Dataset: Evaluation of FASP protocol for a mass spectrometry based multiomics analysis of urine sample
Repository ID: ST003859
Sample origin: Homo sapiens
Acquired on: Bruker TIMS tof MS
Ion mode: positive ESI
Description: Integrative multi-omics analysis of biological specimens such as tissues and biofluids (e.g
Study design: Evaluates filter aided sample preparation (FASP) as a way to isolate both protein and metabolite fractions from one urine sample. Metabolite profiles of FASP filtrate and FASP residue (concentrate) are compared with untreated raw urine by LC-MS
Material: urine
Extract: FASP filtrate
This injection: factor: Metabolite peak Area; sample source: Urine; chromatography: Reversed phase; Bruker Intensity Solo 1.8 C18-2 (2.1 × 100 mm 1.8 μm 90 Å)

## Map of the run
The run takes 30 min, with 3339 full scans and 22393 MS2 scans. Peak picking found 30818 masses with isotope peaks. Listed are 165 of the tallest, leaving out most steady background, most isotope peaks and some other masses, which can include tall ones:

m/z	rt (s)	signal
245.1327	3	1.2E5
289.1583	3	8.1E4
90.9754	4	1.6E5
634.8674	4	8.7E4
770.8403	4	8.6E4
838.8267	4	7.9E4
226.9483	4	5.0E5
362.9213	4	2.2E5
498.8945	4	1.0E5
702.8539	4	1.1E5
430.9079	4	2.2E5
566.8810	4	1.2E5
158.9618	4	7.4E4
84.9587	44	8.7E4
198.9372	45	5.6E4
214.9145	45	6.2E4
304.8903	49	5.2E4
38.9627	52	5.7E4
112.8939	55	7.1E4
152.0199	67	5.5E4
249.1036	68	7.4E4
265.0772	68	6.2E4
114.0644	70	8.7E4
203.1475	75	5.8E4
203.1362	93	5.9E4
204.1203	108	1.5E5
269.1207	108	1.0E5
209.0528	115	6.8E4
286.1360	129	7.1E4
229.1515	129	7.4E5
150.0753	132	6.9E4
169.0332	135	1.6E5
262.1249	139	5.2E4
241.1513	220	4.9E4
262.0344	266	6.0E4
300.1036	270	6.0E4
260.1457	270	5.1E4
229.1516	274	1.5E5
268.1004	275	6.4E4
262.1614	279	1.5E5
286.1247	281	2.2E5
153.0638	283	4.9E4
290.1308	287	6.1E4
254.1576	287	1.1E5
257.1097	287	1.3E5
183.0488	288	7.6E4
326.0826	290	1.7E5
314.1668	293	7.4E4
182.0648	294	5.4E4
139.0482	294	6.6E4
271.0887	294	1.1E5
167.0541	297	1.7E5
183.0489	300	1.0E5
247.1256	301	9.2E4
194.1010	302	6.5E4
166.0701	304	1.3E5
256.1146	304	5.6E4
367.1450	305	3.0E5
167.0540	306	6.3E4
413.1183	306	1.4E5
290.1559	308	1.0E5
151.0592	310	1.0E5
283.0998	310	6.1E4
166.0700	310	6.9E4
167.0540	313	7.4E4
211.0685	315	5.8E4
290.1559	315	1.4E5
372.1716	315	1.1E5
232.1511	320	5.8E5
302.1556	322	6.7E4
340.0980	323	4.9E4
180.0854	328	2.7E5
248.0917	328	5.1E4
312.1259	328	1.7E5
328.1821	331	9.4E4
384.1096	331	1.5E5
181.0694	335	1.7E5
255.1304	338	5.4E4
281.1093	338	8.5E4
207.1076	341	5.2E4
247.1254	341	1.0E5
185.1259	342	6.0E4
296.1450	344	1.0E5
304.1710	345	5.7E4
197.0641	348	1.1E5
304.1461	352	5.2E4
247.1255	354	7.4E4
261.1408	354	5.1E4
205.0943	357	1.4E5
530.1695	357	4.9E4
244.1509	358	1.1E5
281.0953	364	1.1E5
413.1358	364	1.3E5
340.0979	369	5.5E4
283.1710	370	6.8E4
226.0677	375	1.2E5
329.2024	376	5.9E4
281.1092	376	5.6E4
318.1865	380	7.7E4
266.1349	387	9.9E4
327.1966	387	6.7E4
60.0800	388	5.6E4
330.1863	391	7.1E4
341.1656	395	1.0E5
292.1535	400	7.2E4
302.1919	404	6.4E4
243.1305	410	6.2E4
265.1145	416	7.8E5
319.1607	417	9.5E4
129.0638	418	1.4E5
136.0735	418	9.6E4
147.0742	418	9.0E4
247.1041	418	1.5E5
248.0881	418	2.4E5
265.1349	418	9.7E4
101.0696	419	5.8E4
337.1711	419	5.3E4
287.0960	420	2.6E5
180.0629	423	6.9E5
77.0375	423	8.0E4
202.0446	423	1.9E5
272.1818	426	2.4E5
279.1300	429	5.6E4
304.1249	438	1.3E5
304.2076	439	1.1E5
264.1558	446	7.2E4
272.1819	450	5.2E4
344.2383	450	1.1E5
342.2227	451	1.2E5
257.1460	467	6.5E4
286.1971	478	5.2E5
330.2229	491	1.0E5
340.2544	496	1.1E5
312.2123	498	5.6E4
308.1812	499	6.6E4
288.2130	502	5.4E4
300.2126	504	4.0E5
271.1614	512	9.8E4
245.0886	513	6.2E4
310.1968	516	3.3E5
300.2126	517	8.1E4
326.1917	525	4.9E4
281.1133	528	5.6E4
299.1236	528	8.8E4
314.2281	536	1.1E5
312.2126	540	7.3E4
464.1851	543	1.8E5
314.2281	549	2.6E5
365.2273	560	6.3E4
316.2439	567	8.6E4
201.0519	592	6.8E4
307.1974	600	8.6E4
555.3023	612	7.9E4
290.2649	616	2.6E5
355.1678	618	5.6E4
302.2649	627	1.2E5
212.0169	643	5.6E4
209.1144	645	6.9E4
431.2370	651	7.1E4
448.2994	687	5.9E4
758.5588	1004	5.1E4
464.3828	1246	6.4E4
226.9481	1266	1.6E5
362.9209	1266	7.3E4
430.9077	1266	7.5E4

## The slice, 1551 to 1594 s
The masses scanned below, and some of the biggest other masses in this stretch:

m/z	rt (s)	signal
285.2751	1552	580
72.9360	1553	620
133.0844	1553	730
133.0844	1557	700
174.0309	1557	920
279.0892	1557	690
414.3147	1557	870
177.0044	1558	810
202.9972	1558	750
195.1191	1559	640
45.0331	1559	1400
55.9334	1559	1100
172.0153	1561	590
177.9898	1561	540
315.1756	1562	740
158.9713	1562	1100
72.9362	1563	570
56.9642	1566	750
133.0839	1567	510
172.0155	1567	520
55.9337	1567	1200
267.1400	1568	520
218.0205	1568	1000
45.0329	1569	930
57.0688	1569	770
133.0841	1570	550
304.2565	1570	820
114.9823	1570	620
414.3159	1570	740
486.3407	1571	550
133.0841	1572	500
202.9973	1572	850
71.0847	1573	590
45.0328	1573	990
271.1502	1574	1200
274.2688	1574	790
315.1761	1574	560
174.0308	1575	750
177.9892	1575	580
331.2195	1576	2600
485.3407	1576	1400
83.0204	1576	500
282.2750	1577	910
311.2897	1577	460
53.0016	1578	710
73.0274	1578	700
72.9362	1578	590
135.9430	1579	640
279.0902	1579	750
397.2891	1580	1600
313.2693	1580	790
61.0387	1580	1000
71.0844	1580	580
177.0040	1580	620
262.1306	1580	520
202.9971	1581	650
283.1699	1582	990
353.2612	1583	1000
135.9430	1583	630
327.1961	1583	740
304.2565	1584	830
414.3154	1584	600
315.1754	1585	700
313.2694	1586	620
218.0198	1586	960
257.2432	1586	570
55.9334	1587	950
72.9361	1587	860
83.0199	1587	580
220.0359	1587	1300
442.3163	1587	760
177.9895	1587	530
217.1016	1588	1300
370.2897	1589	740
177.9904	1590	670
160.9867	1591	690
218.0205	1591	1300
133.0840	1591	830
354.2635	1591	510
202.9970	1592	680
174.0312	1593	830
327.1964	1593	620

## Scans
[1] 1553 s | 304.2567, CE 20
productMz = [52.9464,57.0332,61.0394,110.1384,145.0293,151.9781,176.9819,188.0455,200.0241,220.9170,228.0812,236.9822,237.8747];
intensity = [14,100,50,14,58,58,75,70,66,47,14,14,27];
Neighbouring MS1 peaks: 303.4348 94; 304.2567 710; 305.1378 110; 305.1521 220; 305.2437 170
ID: Tentative composition C18H35NNaO+. This ion alone may not settle the call. Some main peaks are unassigned, so the spectrum may be mixed.

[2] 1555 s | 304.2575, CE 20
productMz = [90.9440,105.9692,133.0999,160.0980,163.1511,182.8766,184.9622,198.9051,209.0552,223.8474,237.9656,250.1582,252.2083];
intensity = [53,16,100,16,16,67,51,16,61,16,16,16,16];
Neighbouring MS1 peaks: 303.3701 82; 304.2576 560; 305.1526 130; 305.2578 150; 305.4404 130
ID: Tentative composition C18H35NNaO+. This ion alone may not settle the call. Some main peaks are unassigned, so the spectrum may be mixed.

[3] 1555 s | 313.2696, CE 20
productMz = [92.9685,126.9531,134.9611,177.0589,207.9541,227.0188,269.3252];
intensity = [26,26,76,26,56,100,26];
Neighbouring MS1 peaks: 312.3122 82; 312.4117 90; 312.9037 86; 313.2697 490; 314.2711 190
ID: Tentative composition C19H37O3+. A better scan would help confirm this. Some main peaks are unassigned, so the spectrum may be mixed.

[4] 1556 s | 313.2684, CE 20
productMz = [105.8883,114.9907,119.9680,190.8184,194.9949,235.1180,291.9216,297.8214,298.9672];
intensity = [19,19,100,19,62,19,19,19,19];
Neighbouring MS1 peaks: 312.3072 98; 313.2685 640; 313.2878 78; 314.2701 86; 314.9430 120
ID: Tentative composition C19H37O3+. A better scan would help confirm this. Some main peaks are unassigned, so the spectrum may be mixed.

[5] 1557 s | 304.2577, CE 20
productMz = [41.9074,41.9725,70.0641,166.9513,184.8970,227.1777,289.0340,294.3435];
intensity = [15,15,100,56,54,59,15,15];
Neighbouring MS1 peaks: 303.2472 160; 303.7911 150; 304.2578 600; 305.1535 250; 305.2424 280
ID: Tentative composition C18H35NNaO+. This ion alone may not settle the call. Some main peaks are unassigned, so the spectrum may be mixed.

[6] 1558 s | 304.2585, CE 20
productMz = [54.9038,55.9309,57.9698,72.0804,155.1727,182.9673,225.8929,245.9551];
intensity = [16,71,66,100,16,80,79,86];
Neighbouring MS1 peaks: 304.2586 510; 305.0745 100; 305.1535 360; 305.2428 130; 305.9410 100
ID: Tentative composition C18H35NNaO+. This ion alone may not settle the call. Some main peaks are unassigned, so the spectrum may be mixed.

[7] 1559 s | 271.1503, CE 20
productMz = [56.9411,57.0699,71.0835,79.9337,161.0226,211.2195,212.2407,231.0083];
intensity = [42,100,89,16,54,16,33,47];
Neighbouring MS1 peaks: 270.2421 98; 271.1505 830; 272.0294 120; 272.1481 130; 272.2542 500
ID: Small ions: 71.0835 C5H11+, 57.0699 C4H9+.

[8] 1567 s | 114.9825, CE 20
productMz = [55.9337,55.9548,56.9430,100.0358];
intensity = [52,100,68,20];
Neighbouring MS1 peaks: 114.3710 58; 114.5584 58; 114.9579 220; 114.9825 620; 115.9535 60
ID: Likely inorganic or metal-containing ion.

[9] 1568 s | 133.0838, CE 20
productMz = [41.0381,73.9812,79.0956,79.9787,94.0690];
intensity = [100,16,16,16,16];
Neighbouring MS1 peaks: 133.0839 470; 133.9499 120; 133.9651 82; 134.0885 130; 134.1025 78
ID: Small ions: 41.0381 C3H5+.

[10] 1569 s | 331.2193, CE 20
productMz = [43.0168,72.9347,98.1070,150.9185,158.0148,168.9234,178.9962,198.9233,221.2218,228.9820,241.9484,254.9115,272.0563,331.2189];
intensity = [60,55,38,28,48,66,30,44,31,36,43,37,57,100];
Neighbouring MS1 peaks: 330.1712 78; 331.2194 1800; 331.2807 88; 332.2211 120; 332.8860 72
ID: Small ions: 43.0168 C2H3O+.

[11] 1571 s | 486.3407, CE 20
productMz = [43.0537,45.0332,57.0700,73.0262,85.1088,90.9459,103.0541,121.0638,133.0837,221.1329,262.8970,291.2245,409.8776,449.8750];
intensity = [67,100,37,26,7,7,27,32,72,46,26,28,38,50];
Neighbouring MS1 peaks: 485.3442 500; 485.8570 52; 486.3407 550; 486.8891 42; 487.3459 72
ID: Small ions: 73.0262 C3H5O2+, 57.0700 C4H9+, 45.0332 C2H5O+, 43.0537 C3H7+. Candidate ion formulas, none certain: C26H48NO7+ 0.33.

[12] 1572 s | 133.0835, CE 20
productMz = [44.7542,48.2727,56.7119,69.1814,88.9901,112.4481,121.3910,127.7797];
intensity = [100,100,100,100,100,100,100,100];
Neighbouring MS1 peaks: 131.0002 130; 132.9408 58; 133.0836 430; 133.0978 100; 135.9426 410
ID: Tentative composition C6H13O3+. A better scan would help confirm this. Some main peaks are unassigned, so the spectrum may be mixed.

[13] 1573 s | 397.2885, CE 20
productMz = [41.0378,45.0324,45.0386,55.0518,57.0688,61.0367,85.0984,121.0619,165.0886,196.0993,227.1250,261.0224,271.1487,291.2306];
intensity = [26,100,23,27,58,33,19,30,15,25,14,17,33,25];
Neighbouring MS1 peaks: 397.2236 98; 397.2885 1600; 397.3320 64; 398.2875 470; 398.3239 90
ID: Small ions: 57.0688 C4H9+, 45.0324 C2H5O+, 41.0378 C3H5+.

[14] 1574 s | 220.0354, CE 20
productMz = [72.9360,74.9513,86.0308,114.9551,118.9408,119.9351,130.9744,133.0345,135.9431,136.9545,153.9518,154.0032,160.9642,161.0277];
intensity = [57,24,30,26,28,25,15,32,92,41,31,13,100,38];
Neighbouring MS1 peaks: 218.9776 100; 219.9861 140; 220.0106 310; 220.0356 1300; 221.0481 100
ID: Likely inorganic or metal-containing ion.

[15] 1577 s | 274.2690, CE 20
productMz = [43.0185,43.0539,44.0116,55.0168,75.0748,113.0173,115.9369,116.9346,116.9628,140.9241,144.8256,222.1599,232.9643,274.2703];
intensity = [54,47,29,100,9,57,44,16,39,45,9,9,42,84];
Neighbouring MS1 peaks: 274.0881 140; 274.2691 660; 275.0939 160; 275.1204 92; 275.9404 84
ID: Small ions: 55.0168 C3H3O+, 43.0539 C3H7+, 43.0185 C2H3O+.

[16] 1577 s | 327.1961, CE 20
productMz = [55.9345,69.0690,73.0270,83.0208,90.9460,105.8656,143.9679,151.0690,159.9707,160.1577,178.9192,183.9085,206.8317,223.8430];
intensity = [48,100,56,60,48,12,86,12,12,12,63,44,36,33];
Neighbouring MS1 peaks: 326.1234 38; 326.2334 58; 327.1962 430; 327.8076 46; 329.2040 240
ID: Small ions: 73.0270 C3H5O2+, 69.0690 C5H9+.

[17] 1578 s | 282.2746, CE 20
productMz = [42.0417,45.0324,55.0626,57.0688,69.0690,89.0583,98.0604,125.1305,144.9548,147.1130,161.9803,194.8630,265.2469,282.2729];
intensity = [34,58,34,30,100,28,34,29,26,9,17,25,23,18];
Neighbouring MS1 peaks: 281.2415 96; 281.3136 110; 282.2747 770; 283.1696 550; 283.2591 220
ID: Composition C18H36NO+; not identified further. A better scan would help confirm this.
Possible structures for C18H37NO2 [M+H-H2O]+ (probability):
Palmitoylethanolamide, CCCCCCCCCCCCCCCC(=O)NCCO 0.10
other 0.90
Annotated peaks:
125.1305 = C9H17+
98.0604 = C5H8NO+
69.0690 = C5H9+
57.0688 = C4H9+
45.0324 = C2H5O+

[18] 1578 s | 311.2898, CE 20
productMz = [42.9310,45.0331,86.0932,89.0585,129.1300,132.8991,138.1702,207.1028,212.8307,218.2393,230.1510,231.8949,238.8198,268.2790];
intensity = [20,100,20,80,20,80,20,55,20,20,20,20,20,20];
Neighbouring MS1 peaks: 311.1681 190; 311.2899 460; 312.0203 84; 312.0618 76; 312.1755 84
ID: Small ions: 89.0585 C4H9O2+, 45.0331 C2H5O+. The spectrum may be mixed.

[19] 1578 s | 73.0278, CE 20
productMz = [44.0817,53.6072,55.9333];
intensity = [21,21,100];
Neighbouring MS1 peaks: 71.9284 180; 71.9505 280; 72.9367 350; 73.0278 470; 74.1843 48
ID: Tentative composition C3H5O2+. May be an in-source fragment. Some main peaks are unassigned, so the spectrum may be mixed.

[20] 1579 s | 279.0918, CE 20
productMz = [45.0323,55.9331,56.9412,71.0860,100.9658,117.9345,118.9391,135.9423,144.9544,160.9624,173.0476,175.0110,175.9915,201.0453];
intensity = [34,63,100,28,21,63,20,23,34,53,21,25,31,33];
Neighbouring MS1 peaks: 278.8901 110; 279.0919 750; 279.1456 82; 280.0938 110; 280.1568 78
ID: Tentative composition C18H16OP+. A better scan would help confirm this. Some main peaks are unassigned, so the spectrum may be mixed.

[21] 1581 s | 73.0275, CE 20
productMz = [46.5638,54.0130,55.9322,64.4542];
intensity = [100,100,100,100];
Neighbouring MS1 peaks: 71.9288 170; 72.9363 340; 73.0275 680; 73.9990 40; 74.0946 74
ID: Tentative composition C3H5O2+. May be an in-source fragment. Some main peaks are unassigned, so the spectrum may be mixed.

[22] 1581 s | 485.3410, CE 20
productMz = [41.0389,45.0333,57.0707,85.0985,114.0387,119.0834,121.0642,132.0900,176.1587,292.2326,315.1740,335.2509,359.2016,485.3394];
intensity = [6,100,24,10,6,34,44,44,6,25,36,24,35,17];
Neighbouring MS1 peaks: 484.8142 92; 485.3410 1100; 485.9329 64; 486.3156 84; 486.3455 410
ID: Small ions: 57.0707 C4H9+, 45.0333 C2H5O+, 41.0389 C3H5+. Candidate ion formulas, none certain: C25H50NaO7+ 0.11.

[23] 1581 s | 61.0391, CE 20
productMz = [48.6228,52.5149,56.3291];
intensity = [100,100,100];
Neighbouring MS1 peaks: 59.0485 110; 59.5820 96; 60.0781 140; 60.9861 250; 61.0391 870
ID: Composition CH5N2O+; not identified further. A better scan would help confirm this. Some main peaks are unassigned, so the spectrum may be mixed.

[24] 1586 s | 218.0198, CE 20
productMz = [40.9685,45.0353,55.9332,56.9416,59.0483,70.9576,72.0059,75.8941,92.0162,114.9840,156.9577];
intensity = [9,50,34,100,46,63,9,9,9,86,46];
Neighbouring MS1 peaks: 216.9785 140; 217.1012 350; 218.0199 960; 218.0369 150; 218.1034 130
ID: Likely inorganic or metal-containing ion.

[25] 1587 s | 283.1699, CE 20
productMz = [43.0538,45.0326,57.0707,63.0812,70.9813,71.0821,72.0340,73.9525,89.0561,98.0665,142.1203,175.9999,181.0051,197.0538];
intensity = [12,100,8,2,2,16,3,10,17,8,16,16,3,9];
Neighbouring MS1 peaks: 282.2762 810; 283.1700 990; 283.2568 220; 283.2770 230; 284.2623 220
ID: Ion C12H27O7+, likely [M+H]+ of C12H26O7; structure open. A better scan would help confirm this.
Possible structures for C12H26O7 [M+H]+ (probability):
Hexaethylene glycol, OCCOCCOCCOCCOCCOCCO 0.18
OCCOCC(CCO)(COCCO)COCCO 0.08
other 0.74
Annotated peaks:
57.0707 = C4H9+
45.0326 = C2H5O+
43.0538 = C3H7+

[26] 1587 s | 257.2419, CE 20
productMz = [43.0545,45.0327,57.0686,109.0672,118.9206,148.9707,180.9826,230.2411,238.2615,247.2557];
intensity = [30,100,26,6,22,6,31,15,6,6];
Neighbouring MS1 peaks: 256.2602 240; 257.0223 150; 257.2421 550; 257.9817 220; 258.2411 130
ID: Small ions: 57.0686 C4H9+, 45.0327 C2H5O+, 43.0545 C3H7+. The spectrum may be mixed.

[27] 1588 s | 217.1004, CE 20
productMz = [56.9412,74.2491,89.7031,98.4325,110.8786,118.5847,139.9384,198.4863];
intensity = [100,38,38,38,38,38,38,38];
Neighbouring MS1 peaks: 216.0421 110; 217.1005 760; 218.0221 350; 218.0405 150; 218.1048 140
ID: Likely inorganic or metal-containing ion. A better scan would help confirm this.

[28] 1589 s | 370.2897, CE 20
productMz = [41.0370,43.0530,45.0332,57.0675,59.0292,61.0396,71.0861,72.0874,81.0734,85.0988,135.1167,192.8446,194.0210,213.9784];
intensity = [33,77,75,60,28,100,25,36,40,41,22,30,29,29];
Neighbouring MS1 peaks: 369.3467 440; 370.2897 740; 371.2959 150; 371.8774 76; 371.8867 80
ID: Small ions: 135.1167 C10H15+, 71.0861 C5H11+, 45.0332 C2H5O+, 43.0530 C3H7+, 41.0370 C3H5+.

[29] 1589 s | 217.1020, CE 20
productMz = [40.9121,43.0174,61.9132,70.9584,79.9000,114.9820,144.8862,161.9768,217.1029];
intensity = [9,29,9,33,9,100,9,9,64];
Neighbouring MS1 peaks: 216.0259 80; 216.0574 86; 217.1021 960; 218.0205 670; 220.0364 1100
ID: Likely inorganic or metal-containing ion. A better scan would help confirm this.

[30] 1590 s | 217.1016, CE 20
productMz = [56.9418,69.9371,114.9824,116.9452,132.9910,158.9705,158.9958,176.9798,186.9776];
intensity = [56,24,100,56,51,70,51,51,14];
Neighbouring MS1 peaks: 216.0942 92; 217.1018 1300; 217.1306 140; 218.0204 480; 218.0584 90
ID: Likely inorganic or metal-containing ion. A better scan would help confirm this.

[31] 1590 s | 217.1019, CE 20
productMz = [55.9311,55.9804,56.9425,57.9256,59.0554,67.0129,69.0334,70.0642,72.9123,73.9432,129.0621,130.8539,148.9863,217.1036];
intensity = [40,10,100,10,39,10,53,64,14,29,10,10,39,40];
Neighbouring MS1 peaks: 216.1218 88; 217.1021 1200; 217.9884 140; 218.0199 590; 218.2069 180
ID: Likely inorganic or metal-containing ion. A better scan would help confirm this.

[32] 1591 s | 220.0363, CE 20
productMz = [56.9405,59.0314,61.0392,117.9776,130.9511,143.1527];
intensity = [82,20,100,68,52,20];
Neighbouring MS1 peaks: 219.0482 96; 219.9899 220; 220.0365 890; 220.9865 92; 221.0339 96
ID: Likely inorganic or metal-containing ion. A better scan would help confirm this.

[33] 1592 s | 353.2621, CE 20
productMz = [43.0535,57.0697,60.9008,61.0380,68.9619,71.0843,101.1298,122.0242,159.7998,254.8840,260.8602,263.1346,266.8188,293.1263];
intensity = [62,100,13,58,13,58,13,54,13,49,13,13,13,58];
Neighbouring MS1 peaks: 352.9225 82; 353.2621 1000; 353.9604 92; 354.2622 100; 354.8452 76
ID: Small ions: 71.0843 C5H11+, 57.0697 C4H9+, 43.0535 C3H7+.

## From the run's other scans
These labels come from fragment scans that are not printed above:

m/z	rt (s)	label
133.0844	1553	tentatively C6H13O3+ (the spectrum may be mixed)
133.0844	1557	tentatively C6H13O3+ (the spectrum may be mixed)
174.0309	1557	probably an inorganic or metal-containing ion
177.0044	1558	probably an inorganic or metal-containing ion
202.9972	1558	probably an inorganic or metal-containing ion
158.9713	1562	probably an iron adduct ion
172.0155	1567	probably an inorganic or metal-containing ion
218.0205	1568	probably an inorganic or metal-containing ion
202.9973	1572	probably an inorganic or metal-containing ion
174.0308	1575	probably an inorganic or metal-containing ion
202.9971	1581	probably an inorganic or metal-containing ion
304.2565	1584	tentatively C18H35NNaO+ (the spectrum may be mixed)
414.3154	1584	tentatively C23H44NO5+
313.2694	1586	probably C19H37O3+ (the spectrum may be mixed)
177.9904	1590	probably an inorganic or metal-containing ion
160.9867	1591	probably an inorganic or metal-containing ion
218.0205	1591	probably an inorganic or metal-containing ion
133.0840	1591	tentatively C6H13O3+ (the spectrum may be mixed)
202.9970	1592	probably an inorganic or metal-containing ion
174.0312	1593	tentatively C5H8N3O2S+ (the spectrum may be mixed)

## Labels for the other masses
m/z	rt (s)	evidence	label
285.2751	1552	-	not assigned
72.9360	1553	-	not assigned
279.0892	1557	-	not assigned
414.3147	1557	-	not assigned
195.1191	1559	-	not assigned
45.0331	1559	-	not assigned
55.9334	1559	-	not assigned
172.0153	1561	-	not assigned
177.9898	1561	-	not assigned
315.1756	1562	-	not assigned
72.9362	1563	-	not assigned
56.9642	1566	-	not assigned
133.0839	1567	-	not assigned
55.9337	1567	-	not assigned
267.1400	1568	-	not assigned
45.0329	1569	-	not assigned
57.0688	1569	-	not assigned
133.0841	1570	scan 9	not assigned
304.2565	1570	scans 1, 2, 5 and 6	tentatively C18H35NNaO+ (the spectrum may be mixed)
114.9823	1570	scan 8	probably an inorganic or metal-containing ion
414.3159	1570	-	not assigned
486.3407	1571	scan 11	not assigned
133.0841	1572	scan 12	tentatively C6H13O3+ (the spectrum may be mixed)
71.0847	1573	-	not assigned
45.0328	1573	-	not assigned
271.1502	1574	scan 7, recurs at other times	not assigned (perhaps background, or a peak's tail)
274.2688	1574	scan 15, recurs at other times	not assigned (perhaps background, or a peak's tail)
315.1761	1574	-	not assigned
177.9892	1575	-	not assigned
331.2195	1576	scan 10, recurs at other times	not assigned (perhaps background, or a peak's tail)
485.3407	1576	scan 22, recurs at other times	not assigned (perhaps background, or a peak's tail)
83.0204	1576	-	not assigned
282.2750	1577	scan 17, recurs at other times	probably C18H36NO+ (perhaps background, or a peak's tail)
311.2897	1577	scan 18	not assigned
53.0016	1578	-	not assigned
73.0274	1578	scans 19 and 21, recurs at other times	tentatively C3H5O2+ (the spectrum may be mixed) (perhaps background, or a peak's tail)
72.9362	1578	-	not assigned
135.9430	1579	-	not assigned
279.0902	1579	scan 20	tentatively C18H16OP+ (the spectrum may be mixed)
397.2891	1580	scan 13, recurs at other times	not assigned (perhaps background, or a peak's tail)
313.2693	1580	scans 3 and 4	tentatively C19H37O3+ (the spectrum may be mixed)
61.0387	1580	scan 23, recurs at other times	probably CH5N2O+ (the spectrum may be mixed) (perhaps background, or a peak's tail)
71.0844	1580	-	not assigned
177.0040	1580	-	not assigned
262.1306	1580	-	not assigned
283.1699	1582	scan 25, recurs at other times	probably C12H26O7 [M+H]+ (perhaps background, or a peak's tail)
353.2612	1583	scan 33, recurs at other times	not assigned (perhaps background, or a peak's tail)
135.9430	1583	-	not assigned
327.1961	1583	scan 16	not assigned
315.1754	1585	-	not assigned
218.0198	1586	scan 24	probably an inorganic or metal-containing ion
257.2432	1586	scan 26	not assigned
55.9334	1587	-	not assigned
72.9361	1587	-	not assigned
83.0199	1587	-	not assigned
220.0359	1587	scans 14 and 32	probably an inorganic or metal-containing ion
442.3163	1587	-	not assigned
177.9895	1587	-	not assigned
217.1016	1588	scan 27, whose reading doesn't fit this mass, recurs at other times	not assigned (perhaps background, or a peak's tail)
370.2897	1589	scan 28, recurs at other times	not assigned (perhaps background, or a peak's tail)
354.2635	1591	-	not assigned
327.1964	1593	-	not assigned